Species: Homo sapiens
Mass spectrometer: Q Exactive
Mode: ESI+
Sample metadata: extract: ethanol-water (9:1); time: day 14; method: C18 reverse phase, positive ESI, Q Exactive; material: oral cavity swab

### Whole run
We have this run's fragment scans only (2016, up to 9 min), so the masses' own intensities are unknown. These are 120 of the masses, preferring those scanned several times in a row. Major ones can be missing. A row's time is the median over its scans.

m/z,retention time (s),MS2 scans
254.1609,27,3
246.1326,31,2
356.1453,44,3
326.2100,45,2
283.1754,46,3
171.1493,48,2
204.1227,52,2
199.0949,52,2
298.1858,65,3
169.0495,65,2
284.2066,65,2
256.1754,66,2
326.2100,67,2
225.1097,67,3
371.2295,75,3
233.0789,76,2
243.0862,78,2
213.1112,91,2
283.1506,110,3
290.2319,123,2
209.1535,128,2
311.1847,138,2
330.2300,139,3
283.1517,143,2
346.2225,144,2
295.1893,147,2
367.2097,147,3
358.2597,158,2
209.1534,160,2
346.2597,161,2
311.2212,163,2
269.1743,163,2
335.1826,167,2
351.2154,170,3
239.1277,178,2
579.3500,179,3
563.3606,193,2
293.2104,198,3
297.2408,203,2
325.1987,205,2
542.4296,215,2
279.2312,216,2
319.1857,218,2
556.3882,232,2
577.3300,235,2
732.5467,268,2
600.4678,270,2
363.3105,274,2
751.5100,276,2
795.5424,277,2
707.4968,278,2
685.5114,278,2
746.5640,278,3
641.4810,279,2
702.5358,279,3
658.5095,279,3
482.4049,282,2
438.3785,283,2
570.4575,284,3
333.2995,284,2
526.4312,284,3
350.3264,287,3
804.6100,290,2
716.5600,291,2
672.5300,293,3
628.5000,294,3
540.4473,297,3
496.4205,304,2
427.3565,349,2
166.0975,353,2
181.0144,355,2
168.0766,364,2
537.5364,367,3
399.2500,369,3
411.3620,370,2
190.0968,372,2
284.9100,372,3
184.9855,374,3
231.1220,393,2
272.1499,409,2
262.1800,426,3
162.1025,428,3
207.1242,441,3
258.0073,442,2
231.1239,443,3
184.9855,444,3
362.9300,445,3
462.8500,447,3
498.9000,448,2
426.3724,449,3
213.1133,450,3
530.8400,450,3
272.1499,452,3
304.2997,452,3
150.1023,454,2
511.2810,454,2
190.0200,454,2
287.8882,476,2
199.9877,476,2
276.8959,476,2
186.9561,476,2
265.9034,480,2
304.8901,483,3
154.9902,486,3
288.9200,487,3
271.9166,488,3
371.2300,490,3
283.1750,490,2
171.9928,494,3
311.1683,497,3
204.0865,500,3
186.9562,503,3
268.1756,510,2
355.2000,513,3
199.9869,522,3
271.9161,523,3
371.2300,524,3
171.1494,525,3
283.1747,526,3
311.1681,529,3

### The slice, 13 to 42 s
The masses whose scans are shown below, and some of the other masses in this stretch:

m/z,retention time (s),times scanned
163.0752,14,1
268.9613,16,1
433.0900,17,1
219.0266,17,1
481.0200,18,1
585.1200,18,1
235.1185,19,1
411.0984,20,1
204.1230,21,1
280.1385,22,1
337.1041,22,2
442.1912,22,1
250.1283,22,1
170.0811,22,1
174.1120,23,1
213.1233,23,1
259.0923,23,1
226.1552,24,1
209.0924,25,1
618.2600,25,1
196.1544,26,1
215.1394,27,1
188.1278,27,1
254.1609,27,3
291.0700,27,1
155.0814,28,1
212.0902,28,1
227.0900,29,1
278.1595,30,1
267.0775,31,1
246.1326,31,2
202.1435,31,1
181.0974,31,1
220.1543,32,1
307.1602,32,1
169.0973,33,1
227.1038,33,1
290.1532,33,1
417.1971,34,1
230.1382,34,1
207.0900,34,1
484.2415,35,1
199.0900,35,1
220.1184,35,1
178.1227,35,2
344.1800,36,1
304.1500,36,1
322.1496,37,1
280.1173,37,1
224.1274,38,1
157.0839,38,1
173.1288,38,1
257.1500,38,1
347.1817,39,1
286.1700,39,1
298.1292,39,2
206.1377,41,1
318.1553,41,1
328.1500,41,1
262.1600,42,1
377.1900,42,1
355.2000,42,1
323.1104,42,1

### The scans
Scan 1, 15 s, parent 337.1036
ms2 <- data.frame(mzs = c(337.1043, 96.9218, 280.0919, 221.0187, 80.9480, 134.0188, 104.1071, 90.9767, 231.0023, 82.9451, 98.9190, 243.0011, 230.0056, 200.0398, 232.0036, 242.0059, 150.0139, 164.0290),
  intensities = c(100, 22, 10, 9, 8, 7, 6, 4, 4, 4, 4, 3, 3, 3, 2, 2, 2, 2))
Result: Ion formula probably C18H18NaO5+. Another ion of the same compound would help confirm this.

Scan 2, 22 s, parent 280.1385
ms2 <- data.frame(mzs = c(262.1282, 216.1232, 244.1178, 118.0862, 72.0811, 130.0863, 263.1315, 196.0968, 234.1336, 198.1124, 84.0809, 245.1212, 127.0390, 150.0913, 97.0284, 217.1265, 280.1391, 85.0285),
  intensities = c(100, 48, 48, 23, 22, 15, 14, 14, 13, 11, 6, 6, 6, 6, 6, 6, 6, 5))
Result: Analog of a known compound (CC(C)CC(NC(C=O)C(O)C(O)C(O)CO)C(=O)O); mass difference -14.0157, -CH2. Formula C11H21NO7, [M+H]+. Treat the relationship as a lead only.
Peak assignments: 72.0811: C4H10N+ | 85.0285: C4H5O2+ (C7H17NO5 lost) | 97.0284: C5H5O2+ | 118.0862: C5H12NO2+ (C6H10O5 lost) | 127.0390: C6H7O3+ | 150.0913: C9H12NO+ | 196.0968: C10H14NO3+ | 198.1124: C10H16NO3+ | 216.1232: C10H18NO4+ (CH2O2 + H2O lost) | 234.1336: C10H20NO5+ (CH2O2 lost) | 244.1178: C11H18NO5+ (2 H2O lost) | 262.1282: C11H20NO6+ (H2O lost) | 280.1391: C11H22NO7+ precursor

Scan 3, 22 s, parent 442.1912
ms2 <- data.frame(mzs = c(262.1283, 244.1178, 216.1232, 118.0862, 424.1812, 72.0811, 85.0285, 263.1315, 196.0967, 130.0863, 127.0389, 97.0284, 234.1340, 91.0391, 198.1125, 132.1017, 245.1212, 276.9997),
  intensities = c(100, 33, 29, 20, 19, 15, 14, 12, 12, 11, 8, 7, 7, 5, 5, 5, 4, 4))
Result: Ion C17H32NO12+, likely [M+H]+ of C17H31NO12; structure open.
Peak assignments: 72.0811: C4H10N+ | 85.0285: C4H5O2+ | 91.0391: C3H7O3+ | 97.0284: C5H5O2+ | 118.0862: C5H12NO2+ | 127.0389: C6H7O3+ | 130.0863: C6H12NO2+ | 132.1017: C6H14NO2+ | 196.0967: C10H14NO3+ | 198.1125: C10H16NO3+ | 216.1232: C10H18NO4+ | 234.1340: C10H20NO5+ | 244.1178: C11H18NO5+ (C6H14O7 lost) | 262.1283: C11H20NO6+ (C6H12O6 lost) | 424.1812: C17H30NO11+ (H2O lost)

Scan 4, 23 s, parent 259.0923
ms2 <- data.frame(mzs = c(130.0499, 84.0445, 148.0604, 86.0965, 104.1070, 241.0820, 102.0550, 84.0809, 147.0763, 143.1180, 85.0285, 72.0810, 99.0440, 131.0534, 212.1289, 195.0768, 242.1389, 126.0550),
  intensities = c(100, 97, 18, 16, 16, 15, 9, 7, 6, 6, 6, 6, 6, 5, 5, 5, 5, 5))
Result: Composition C10H15N2O6+; not identified further. Class: Carboxylic acids and derivatives.
Peak assignments: 72.0810: C4H10N+ (C6H5NO6 lost) | 84.0445: C4H6NO+ (C6H9NO5 lost) | 84.0809: C5H10N+ (C5H5NO6 lost) | 85.0285: C4H5O2+ (C6H10N2O4 lost) | 86.0965: C5H12N+ (C5H3NO6 lost) | 99.0440: C5H7O2+ (C5H8N2O4 lost) | 102.0550: C4H8NO2+ (C6H7NO4 lost) | 126.0550: C6H8NO2+ (C4H7NO4 lost) | 130.0499: C5H8NO3+ (C5H7NO3 lost) | 143.1180: C7H15N2O+ (C3O5 lost) | 147.0763: C5H11N2O3+ (C5H4O3 lost) | 148.0604: C5H10NO4+ (C5H5NO2 lost) | 195.0768: C9H11N2O3+ (CH2O2 + H2O lost) | 241.0820: C10H13N2O5+ (H2O lost)

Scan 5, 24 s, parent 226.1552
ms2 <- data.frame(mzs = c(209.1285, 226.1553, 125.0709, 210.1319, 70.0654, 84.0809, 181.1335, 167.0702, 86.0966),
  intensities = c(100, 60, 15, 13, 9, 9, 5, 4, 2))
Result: Ion C11H20N3O2+, likely [M+H]+ of C11H19N3O2; structure open. Class: Carboxylic acids and derivatives.
Peak assignments: 70.0654: C4H8N+ (C7H12N2O2 lost) | 84.0809: C5H10N+ (C6H10N2O2 lost) | 125.0709: C6H9N2O+ (C5H11NO lost) | 181.1335: C10H17N2O+ (CH3NO lost) | 209.1285: C11H17N2O2+ (NH3 lost) | 226.1553: C11H20N3O2+ precursor
Candidates for C11H19N3O2 [M+H]+, with the chance of each: NCCCCC1NC(=O)C2CCCN2C1=O: 40% | none of these: 60%

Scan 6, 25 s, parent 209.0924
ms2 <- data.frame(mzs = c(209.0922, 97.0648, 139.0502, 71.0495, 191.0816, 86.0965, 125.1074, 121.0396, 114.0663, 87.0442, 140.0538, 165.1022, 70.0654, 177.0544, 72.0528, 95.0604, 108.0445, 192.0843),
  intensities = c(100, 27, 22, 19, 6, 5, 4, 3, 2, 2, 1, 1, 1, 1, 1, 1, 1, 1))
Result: Composition C10H13N2O3+; not identified further.
Peak assignments: 70.0654: C4H8N+ (C6H5NO3 lost) | 71.0495: C4H7O+ (C6H6N2O2 lost) | 87.0442: C4H7O2+ (C6H6N2O lost) | 97.0648: C6H9O+ (C4H4N2O2 lost) | 121.0396: C6H5N2O+ (C4H8O2 lost) | 125.1074: C7H13N2+ (C3O3 lost) | 139.0502: C6H7N2O2+ (C4H6O lost) | 165.1022: C9H13N2O+ (CO2 lost) | 191.0816: C10H11N2O2+ (H2O lost) | 209.0922: C10H13N2O3+ precursor

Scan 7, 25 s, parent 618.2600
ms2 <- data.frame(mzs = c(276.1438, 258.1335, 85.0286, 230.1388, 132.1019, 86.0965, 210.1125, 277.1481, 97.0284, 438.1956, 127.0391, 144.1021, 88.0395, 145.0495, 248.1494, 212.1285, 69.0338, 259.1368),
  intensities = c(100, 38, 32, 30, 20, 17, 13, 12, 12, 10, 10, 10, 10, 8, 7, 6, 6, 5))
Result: Ion C24H44NO17+, likely [M+H]+ of C24H43NO17; structure open.
Peak assignments: 69.0338: C4H5O+ | 85.0286: C4H5O2+ | 86.0965: C5H12N+ | 88.0395: C3H6NO2+ | 97.0284: C5H5O2+ | 127.0391: C6H7O3+ | 132.1019: C6H14NO2+ | 144.1021: C7H14NO2+ | 145.0495: C6H9O4+ | 210.1125: C11H16NO3+ | 212.1285: C11H18NO3+ | 230.1388: C11H20NO4+ | 248.1494: C11H22NO5+ | 258.1335: C12H20NO5+ | 276.1438: C12H22NO6+ | 438.1956: C18H32NO11+ (C6H12O6 lost)

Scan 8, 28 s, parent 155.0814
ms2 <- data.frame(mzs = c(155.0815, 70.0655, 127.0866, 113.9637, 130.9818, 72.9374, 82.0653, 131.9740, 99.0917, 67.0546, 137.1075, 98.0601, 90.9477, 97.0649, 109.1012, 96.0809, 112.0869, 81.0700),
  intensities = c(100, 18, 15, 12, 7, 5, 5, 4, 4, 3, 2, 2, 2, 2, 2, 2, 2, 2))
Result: Likely Cyclo-prolylglycine, O=C1NCC(=O)N2CCCC12 or a close isomer (C7H10N2O2, [M+H]+). Class: Carboxylic acids and derivatives.
Peak assignments: 67.0546: C5H7+ (C2H4N2O2 lost) | 70.0655: C4H8N+ (C3H3NO2 lost) | 81.0700: C6H9+ (CH2N2O2 lost) | 82.0653: C5H8N+ (C2H3NO2 lost) | 96.0809: C6H10N+ (CHNO2 lost) | 97.0649: C6H9O+ (CH2N2O lost) | 98.0601: C5H8NO+ (C2H3NO lost) | 99.0917: C5H11N2+ (C2O2 lost) | 127.0866: C6H11N2O+ (CO lost) | 155.0815: C7H11N2O2+ precursor

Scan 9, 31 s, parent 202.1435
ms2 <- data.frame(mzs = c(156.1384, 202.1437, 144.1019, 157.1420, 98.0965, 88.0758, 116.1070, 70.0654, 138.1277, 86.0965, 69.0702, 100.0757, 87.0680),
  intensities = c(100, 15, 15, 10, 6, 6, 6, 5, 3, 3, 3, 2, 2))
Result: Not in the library, but it fragments like a known compound (CCC(C)C(NCC(O)C(O)CO)C(=O)O) offset by -34.0055 = -H2O2. That gives C10H19NO3 ([M+H]+). Likely change: H2O2 fewer. The formula is firmer than the structure.
Peak assignments: 70.0654: C4H8N+ (C6H12O3 lost) | 86.0965: C5H12N+ (C5H8O3 lost) | 98.0965: C6H12N+ (C4H8O3 lost) | 116.1070: C6H14NO+ (C4H6O2 lost) | 138.1277: C9H16N+ (CH2O2 + H2O lost) | 144.1019: C7H14NO2+ (C3H6O lost) | 156.1384: C9H18NO+ (CH2O2 lost) | 202.1437: C10H20NO3+ precursor

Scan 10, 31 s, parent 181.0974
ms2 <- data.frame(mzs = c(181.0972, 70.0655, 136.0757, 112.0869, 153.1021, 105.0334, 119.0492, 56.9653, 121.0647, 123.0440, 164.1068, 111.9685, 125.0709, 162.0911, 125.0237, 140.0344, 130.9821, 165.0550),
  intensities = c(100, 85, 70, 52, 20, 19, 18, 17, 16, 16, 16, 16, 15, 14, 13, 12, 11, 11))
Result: Composition C9H13N2O2+; not identified further.
Peak assignments: 70.0655: C4H8N+ (C5H5NO2 lost) | 105.0334: C7H5O+ (C2H8N2O lost) | 119.0492: C8H7O+ (CH6N2O lost) | 121.0647: C8H9O+ (CH4N2O lost) | 123.0440: C7H7O2+ (C2H6N2 lost) | 125.0709: C6H9N2O+ (C3H4O lost) | 136.0757: C8H10NO+ (CH3NO lost) | 153.1021: C8H13N2O+ (CO lost) | 181.0972: C9H13N2O2+ precursor

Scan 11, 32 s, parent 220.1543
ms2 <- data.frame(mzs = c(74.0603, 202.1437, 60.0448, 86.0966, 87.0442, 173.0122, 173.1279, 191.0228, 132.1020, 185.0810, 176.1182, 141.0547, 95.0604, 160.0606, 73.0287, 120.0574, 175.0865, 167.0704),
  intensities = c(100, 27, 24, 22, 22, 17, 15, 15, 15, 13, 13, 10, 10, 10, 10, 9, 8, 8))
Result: Composition C10H22NO4+; not identified further.
Peak assignments: 60.0448: C2H6NO+ (C8H16O3 lost) | 73.0287: C3H5O2+ (C7H17NO2 lost) | 74.0603: C3H8NO+ (C7H14O3 lost) | 86.0966: C5H12N+ (C5H10O4 lost) | 87.0442: C4H7O2+ (C6H15NO2 lost) | 132.1020: C6H14NO2+ (C4H8O2 lost) | 202.1437: C10H20NO3+ (H2O lost)

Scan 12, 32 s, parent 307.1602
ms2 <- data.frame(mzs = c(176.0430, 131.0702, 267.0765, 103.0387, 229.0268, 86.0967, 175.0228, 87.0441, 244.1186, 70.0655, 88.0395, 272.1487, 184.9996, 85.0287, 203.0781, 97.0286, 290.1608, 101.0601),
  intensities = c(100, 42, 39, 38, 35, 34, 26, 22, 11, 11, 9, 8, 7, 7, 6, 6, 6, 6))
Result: By mass alone: 103.0387 C4H7O3+, 101.0601 C5H9O2+, 97.0286 C5H5O2+, 88.0395 C3H6NO2+, 87.0441 C4H7O2+, 86.0967 C5H12N+, 85.0287 C4H5O2+, 70.0655 C4H8N+. Often a marker: 86.0967 (leucine or isoleucine immonium); isomers are possible.

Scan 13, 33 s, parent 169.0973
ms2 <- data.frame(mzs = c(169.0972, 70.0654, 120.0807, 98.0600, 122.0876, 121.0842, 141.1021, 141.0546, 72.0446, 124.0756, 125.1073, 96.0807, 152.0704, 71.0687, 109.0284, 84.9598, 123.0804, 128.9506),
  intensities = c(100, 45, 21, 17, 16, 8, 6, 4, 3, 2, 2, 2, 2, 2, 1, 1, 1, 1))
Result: Ion C8H13N2O2+, likely [M+H]+ of C8H12N2O2; structure open.
Peak assignments: 70.0654: C4H8N+ (C4H5NO2 lost) | 72.0446: C3H6NO+ (C5H7NO lost) | 98.0600: C5H8NO+ (C3H5NO lost) | 124.0756: C7H10NO+ (CH3NO lost) | 125.1073: C7H13N2+ (CO2 lost) | 141.1021: C7H13N2O+ (CO lost) | 169.0972: C8H13N2O2+ precursor
Candidates for C8H12N2O2 [M+H]+, with the chance of each: Cyclo(-Ala-Pro), CC1N=C(O)C2CCCN2C1=O: 48% | none of these: 52%

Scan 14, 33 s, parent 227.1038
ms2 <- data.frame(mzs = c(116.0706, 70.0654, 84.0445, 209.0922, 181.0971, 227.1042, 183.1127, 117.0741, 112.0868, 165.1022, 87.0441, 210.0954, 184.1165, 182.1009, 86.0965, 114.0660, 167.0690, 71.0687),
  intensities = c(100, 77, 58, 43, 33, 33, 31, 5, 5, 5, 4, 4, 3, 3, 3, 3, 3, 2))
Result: [M+H]+ of PyroGlu-Pro (C10H14N2O4); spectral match. O=C1CCC(C(=O)N2CCCC2C(=O)O)N1 Stereochemistry is not determined.
Peak assignments: 70.0654: C4H8N+ pyrrolinium (proline/pyrrolidine immonium) | 84.0445: C4H6NO+ from *C1CCC(=O)N1 | 86.0965: C5H12N+ (C5H3NO4 lost) | 116.0706: C5H10NO2+ (C5H5NO2 lost) | 181.0971: C9H13N2O2+ (CH2O2 lost) | 183.1127: C9H15N2O2+ (CO2 lost) | 209.0922: C10H13N2O3+ (H2O lost) | 227.1042: C10H15N2O4+ precursor

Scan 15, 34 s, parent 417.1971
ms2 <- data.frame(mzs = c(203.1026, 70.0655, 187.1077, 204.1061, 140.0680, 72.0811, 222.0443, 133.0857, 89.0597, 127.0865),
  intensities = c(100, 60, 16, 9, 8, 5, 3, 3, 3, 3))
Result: Ion C17H29N4O8+, likely [M+H]+ of C17H28N4O8; structure open. Class: Polypeptides.
Peak assignments: 70.0655: C4H8N+ | 72.0811: C4H10N+ | 187.1077: C8H15N2O3+ | 203.1026: C8H15N2O4+
Candidates for C17H28N4O8 [M+H]+, with the chance of each: CC(C)C(NC(=O)C(N)CC(=O)O)C(=O)N1CCCC1C(=O)NC(CO)C(=O)O (in silico): 16% | none of these: 84%

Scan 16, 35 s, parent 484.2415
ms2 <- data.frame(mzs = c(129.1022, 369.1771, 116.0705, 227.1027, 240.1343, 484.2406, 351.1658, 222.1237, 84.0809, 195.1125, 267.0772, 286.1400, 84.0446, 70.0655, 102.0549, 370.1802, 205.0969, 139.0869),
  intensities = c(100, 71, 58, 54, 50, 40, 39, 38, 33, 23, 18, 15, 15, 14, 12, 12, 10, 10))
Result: Ion C21H34N5O8+, likely [M+H]+ of C21H33N5O8; structure open.
Peak assignments: 70.0655: C4H8N+ | 84.0446: C4H6NO+ | 84.0809: C5H10N+ | 102.0549: C4H8NO2+ | 116.0705: C5H10NO2+ | 129.1022: C6H13N2O+ | 139.0869: C7H11N2O+ | 195.1125: C10H15N2O2+ | 205.0969: C11H13N2O2+ | 222.1237: C11H16N3O2+ | 227.1027: C10H15N2O4+ | 240.1343: C11H18N3O3+ | 286.1400: C12H20N3O5+ (C9H14N2O3 lost) | 351.1658: C16H23N4O5+ (C5H11NO3 lost) | 369.1771: C16H25N4O6+ (C5H9NO2 lost) | 484.2406: C21H34N5O8+ precursor
Candidates, with the chance of each: NCCCCC(NC(=O)C1CCC(=O)N1)C(=O)NC(CCC(=O)O)C(=O)N1CCCC1C(=O)O as [M+H]+ (in silico): 7% | NCCCCC(NC(=O)C(N)CCC(=O)O)C(=O)NC(CCC(=O)O)C(=O)N1CCCC1C(=O)O as [M+H-H2O]+ (in silico): 5% | none of these: 88%

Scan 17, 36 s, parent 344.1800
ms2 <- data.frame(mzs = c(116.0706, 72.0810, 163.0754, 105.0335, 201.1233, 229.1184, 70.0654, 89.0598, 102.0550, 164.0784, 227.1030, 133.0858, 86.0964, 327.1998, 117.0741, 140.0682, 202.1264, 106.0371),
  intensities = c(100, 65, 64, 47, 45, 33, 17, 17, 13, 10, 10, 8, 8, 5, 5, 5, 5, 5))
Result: Ion C15H26N3O6+, likely [M+H]+ of C15H25N3O6; structure open. Class: Carboxylic acids and derivatives.
Peak assignments: 70.0654: C4H8N+ | 72.0810: C4H10N+ | 86.0964: C5H12N+ | 89.0598: C4H9O2+ | 102.0550: C4H8NO2+ | 105.0335: C7H5O+ | 116.0706: C5H10NO2+ | 133.0858: C6H13O3+ | 163.0754: C10H11O2+ (C5H15N3O4 lost) | 201.1233: C9H17N2O3+ (C6H9NO3 lost) | 227.1030: C10H15N2O4+ (C5H11NO2 lost) | 229.1184: C10H17N2O4+ (C5H9NO2 lost)
Candidates for C15H25N3O6 [M+H]+, with the chance of each: Glu-Val-Pro, CC(C)C(NC(=O)C(N)CCC(=O)O)C(=O)N1CCCC1C(=O)O: 13% | none of these: 87%

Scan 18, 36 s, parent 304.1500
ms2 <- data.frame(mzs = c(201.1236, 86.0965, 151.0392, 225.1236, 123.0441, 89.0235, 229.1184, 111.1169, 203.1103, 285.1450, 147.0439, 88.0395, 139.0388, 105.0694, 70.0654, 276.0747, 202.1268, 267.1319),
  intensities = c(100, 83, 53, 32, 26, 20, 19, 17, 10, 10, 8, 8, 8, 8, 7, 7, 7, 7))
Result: Ion formula probably C12H22N3O6+.
Peak assignments: 70.0654: C4H8N+ | 86.0965: C5H12N+ | 88.0395: C3H6NO2+ | 89.0235: C3H5O3+ | 105.0694: C8H9+ (C4H13N3O6 lost) | 111.1169: C8H15+ (C4H7N3O6 lost) | 123.0441: C7H7O2+ (C5H15N3O4 lost) | 139.0388: C7H7O3+ (C5H15N3O3 lost) | 147.0439: C9H7O2+ | 151.0392: C8H7O3+ | 201.1236: C9H17N2O3+ (C3H5NO3 lost) | 225.1236: C11H17N2O3+ (CH5NO3 lost) | 229.1184: C10H17N2O4+ (C2H5NO2 lost)
Candidates for C12H21N3O6 [M+H]+, with the chance of each: Asp-Leu-Gly, CC(C)CC(NC(=O)C(N)CC(=O)O)C(=O)NCC(=O)O: 14% | Asp-Ile-Gly, CCC(C)C(NC(=O)C(N)CC(=O)O)C(=O)NCC(=O)O: 9% | Ile-Asp-Gly, CCC(C)C(N)C(=O)NC(CC(=O)O)C(=O)NCC(=O)O: 7% | none of these: 70%

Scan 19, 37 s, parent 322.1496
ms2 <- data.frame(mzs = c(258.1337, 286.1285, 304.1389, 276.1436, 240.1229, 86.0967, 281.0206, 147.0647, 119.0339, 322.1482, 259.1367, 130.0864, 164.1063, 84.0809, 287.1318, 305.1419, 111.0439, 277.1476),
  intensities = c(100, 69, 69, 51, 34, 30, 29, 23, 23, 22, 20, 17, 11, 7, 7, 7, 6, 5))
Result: Ion C13H24NO8+, likely [M+H]+ of C13H23NO8; structure open. Class: Carboxylic acids and derivatives.
Peak assignments: 84.0809: C5H10N+ | 86.0967: C5H12N+ | 111.0439: C6H7O2+ | 119.0339: C4H7O4+ | 130.0864: C6H12NO2+ (C7H12O6 lost) | 147.0647: C6H11O4+ (C7H13NO4 lost) | 164.1063: C10H14NO+ | 240.1229: C12H18NO4+ | 258.1337: C12H20NO5+ (CH2O2 + H2O lost) | 276.1436: C12H22NO6+ (CH2O2 lost) | 286.1285: C13H20NO6+ (2 H2O lost) | 304.1389: C13H22NO7+ (H2O lost) | 322.1482: C13H24NO8+ precursor

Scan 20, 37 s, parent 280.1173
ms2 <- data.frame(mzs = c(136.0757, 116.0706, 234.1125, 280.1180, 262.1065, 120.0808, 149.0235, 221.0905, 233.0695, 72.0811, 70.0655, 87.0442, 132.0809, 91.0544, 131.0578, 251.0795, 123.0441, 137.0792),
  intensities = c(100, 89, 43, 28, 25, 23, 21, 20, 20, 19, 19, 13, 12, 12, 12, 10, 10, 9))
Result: Composition C14H18NO5+; not identified further. May be an in-source fragment.
Peak assignments: 70.0655: C4H8N+ | 72.0811: C4H10N+ | 87.0442: C4H7O2+ (C10H11NO3 lost) | 91.0544: C7H7+ (C7H11NO5 lost) | 116.0706: C5H10NO2+ (C9H8O3 lost) | 120.0808: C8H10N+ (C6H8O5 lost) | 123.0441: C7H7O2+ (C7H11NO3 lost) | 132.0809: C9H10N+ (C5H8O5 lost) | 136.0757: C8H10NO+ (C6H8O4 lost) | 149.0235: C8H5O3+ (C6H13NO2 lost) | 233.0695: C12H11NO4+• | 234.1125: C13H16NO3+ (CH2O2 lost) | 251.0795: C12H13NO5+• | 262.1065: C14H16NO4+ (H2O lost) | 280.1180: C14H18NO5+ precursor

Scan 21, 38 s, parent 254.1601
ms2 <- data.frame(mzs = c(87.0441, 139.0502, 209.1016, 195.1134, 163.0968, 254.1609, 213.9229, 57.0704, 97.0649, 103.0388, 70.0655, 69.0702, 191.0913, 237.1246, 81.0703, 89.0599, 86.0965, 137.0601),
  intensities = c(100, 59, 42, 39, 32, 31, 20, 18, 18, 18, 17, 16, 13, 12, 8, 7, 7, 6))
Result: Ion C10H24NO6+, likely [M+NH4]+ of C10H20O6; structure open.
Peak assignments: 57.0704: C4H9+ (C6H15NO6 lost) | 69.0702: C5H9+ | 81.0703: C6H9+ | 87.0441: C4H7O2+ | 89.0599: C4H9O2+ (C6H15NO4 lost) | 97.0649: C6H9O+ | 103.0388: C4H7O3+ | 137.0601: C8H9O2+ | 163.0968: C7H15O4+ (C3H9NO2 lost) | 191.0913: C8H15O5+ | 209.1016: C8H17O6+ (C2H7N lost) | 254.1609: C10H24NO6+ precursor

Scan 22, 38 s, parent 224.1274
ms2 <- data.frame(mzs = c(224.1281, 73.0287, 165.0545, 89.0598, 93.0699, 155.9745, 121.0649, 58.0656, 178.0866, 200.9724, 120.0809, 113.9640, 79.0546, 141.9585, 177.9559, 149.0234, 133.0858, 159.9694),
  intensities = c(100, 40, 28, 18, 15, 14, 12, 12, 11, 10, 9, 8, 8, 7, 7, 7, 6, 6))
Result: Composition C12H18NO3+; not identified further.
Peak assignments: 58.0656: C3H8N+ (C9H10O3 lost) | 73.0287: C3H5O2+ (C9H13NO lost) | 79.0546: C6H7+ (C6H11NO3 lost) | 93.0699: C7H9+ (C5H9NO3 lost) | 120.0809: C8H10N+ (C4H8O3 lost) | 121.0649: C8H9O+ (C4H9NO2 lost) | 165.0545: C9H9O3+ (C3H9N lost) | 178.0866: C10H12NO2+ (C2H6O lost) | 224.1281: C12H18NO3+ precursor

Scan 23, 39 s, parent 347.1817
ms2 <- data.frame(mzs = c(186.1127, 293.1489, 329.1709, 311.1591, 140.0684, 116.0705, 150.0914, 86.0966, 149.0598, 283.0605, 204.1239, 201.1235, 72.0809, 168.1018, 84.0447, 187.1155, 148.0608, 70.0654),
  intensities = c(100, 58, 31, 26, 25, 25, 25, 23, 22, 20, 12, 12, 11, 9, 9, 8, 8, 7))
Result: Ion C15H27N2O7+, likely [M+H]+ of C15H26N2O7; structure open.
Peak assignments: 70.0654: C4H8N+ | 72.0809: C4H10N+ | 84.0447: C4H6NO+ | 86.0966: C5H12N+ | 116.0705: C5H10NO2+ | 148.0608: C5H10NO4+ (C10H17NO3 lost) | 149.0598: C9H9O2+ | 150.0914: C9H12NO+ (C6H15NO6 lost) | 168.1018: C9H14NO2+ (C6H13NO5 lost) | 186.1127: C9H16NO3+ (C6H11NO4 lost) | 201.1235: C9H17N2O3+ (C6H10O4 lost) | 204.1239: C9H18NO4+ (C6H9NO3 lost) | 293.1489: C15H21N2O4+ (3 H2O lost) | 311.1591: C15H23N2O5+ (2 H2O lost) | 329.1709: C15H25N2O6+ (H2O lost)

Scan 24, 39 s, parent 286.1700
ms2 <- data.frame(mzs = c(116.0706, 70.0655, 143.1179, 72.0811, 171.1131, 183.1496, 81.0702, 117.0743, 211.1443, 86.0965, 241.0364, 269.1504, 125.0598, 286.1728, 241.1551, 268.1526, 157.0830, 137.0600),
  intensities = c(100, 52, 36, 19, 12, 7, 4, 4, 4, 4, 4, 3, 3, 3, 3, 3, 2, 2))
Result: By mass alone: 72.0811 C4H10N+, 70.0655 C4H8N+. Often a marker: 70.0655 (proline immonium); isomers are possible.

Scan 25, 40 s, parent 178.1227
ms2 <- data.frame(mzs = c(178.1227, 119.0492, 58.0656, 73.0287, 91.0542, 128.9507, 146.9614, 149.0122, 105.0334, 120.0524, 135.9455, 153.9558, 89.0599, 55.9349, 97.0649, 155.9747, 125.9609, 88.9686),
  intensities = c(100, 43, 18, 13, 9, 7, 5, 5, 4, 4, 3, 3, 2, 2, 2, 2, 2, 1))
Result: Ion C11H16NO+, likely [M]+ of C11H16NO; structure open.
Peak assignments: 58.0656: C3H8N+ (C8H8O lost) | 91.0542: C7H7+ (C4H9NO lost) | 97.0649: C6H9O+ (C5H7N lost) | 105.0334: C7H5O+ (C4H11N lost) | 119.0492: C8H7O+ (C3H9N lost) | 178.1227: C11H16NO+ precursor
Candidates for C11H16NO [M]+, with the chance of each: trimethyl(phenacyl)azanium, C[N+](C)(C)CC(=O)c1ccccc1: 52% | none of these: 48%

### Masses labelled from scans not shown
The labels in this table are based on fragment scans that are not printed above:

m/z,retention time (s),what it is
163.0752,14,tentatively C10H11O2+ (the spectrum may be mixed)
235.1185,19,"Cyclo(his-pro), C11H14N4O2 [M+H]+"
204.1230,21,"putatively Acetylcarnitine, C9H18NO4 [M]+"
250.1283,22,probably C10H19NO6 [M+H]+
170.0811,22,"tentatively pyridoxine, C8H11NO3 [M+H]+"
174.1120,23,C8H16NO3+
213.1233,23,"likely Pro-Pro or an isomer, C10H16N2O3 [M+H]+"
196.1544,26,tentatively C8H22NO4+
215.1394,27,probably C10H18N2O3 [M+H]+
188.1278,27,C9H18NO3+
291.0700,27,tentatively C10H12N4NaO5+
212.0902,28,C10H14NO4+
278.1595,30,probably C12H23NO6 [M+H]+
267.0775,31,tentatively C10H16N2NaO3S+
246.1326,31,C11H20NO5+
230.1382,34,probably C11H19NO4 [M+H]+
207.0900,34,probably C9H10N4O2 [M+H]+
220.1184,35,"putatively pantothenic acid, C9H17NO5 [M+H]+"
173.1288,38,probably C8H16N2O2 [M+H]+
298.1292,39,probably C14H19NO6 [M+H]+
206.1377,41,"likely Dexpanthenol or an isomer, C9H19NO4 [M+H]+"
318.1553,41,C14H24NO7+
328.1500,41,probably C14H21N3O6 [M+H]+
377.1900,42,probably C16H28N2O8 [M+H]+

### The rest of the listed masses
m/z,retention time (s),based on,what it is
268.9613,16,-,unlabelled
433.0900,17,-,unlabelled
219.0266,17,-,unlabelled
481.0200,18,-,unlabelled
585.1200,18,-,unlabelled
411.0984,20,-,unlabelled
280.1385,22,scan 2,probably C11H21NO7 [M+H]+
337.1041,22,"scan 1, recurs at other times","tentatively C18H18NaO5+ (perhaps background, or a peak's tail)"
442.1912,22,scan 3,probably C17H31NO12 [M+H]+
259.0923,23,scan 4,C10H15N2O6+
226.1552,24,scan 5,probably C11H19N3O2 [M+H]+
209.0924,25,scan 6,C10H13N2O3+
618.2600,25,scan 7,probably C24H43NO17 [M+H]+
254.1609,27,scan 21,probably C10H20O6 [M+NH4]+
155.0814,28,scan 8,"likely Cyclo-prolylglycine or an isomer, C7H10N2O2 [M+H]+"
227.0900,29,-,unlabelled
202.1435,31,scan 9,probably C10H19NO3 [M+H]+
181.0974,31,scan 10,C9H13N2O2+
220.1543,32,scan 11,C10H22NO4+
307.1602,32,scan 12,unlabelled
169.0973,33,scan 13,probably C8H12N2O2 [M+H]+
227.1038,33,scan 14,"putatively PyroGlu-Pro, C10H14N2O4 [M+H]+"
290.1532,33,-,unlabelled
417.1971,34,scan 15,probably C17H28N4O8 [M+H]+
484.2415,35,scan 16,probably C21H33N5O8 [M+H]+
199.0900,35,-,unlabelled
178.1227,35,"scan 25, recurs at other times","probably C11H16NO [M]+ (perhaps background, or a peak's tail)"
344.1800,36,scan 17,probably C15H25N3O6 [M+H]+
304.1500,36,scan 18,tentatively C12H22N3O6+
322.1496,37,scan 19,probably C13H23NO8 [M+H]+
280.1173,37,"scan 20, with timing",probably [M+H-H2O]+ of the molecule that gives 298.1292 (C14H19NO6)
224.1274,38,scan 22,C12H18NO3+
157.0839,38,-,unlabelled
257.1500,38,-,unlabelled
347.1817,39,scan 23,probably C15H26N2O7 [M+H]+
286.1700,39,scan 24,unlabelled
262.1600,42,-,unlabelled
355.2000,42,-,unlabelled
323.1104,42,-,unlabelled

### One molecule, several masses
- At 39 s, 2 masses probably come from one molecule, C14H19NO6: 298.1292 [M+H]+ and 280.1173 [M+H-H2O]+.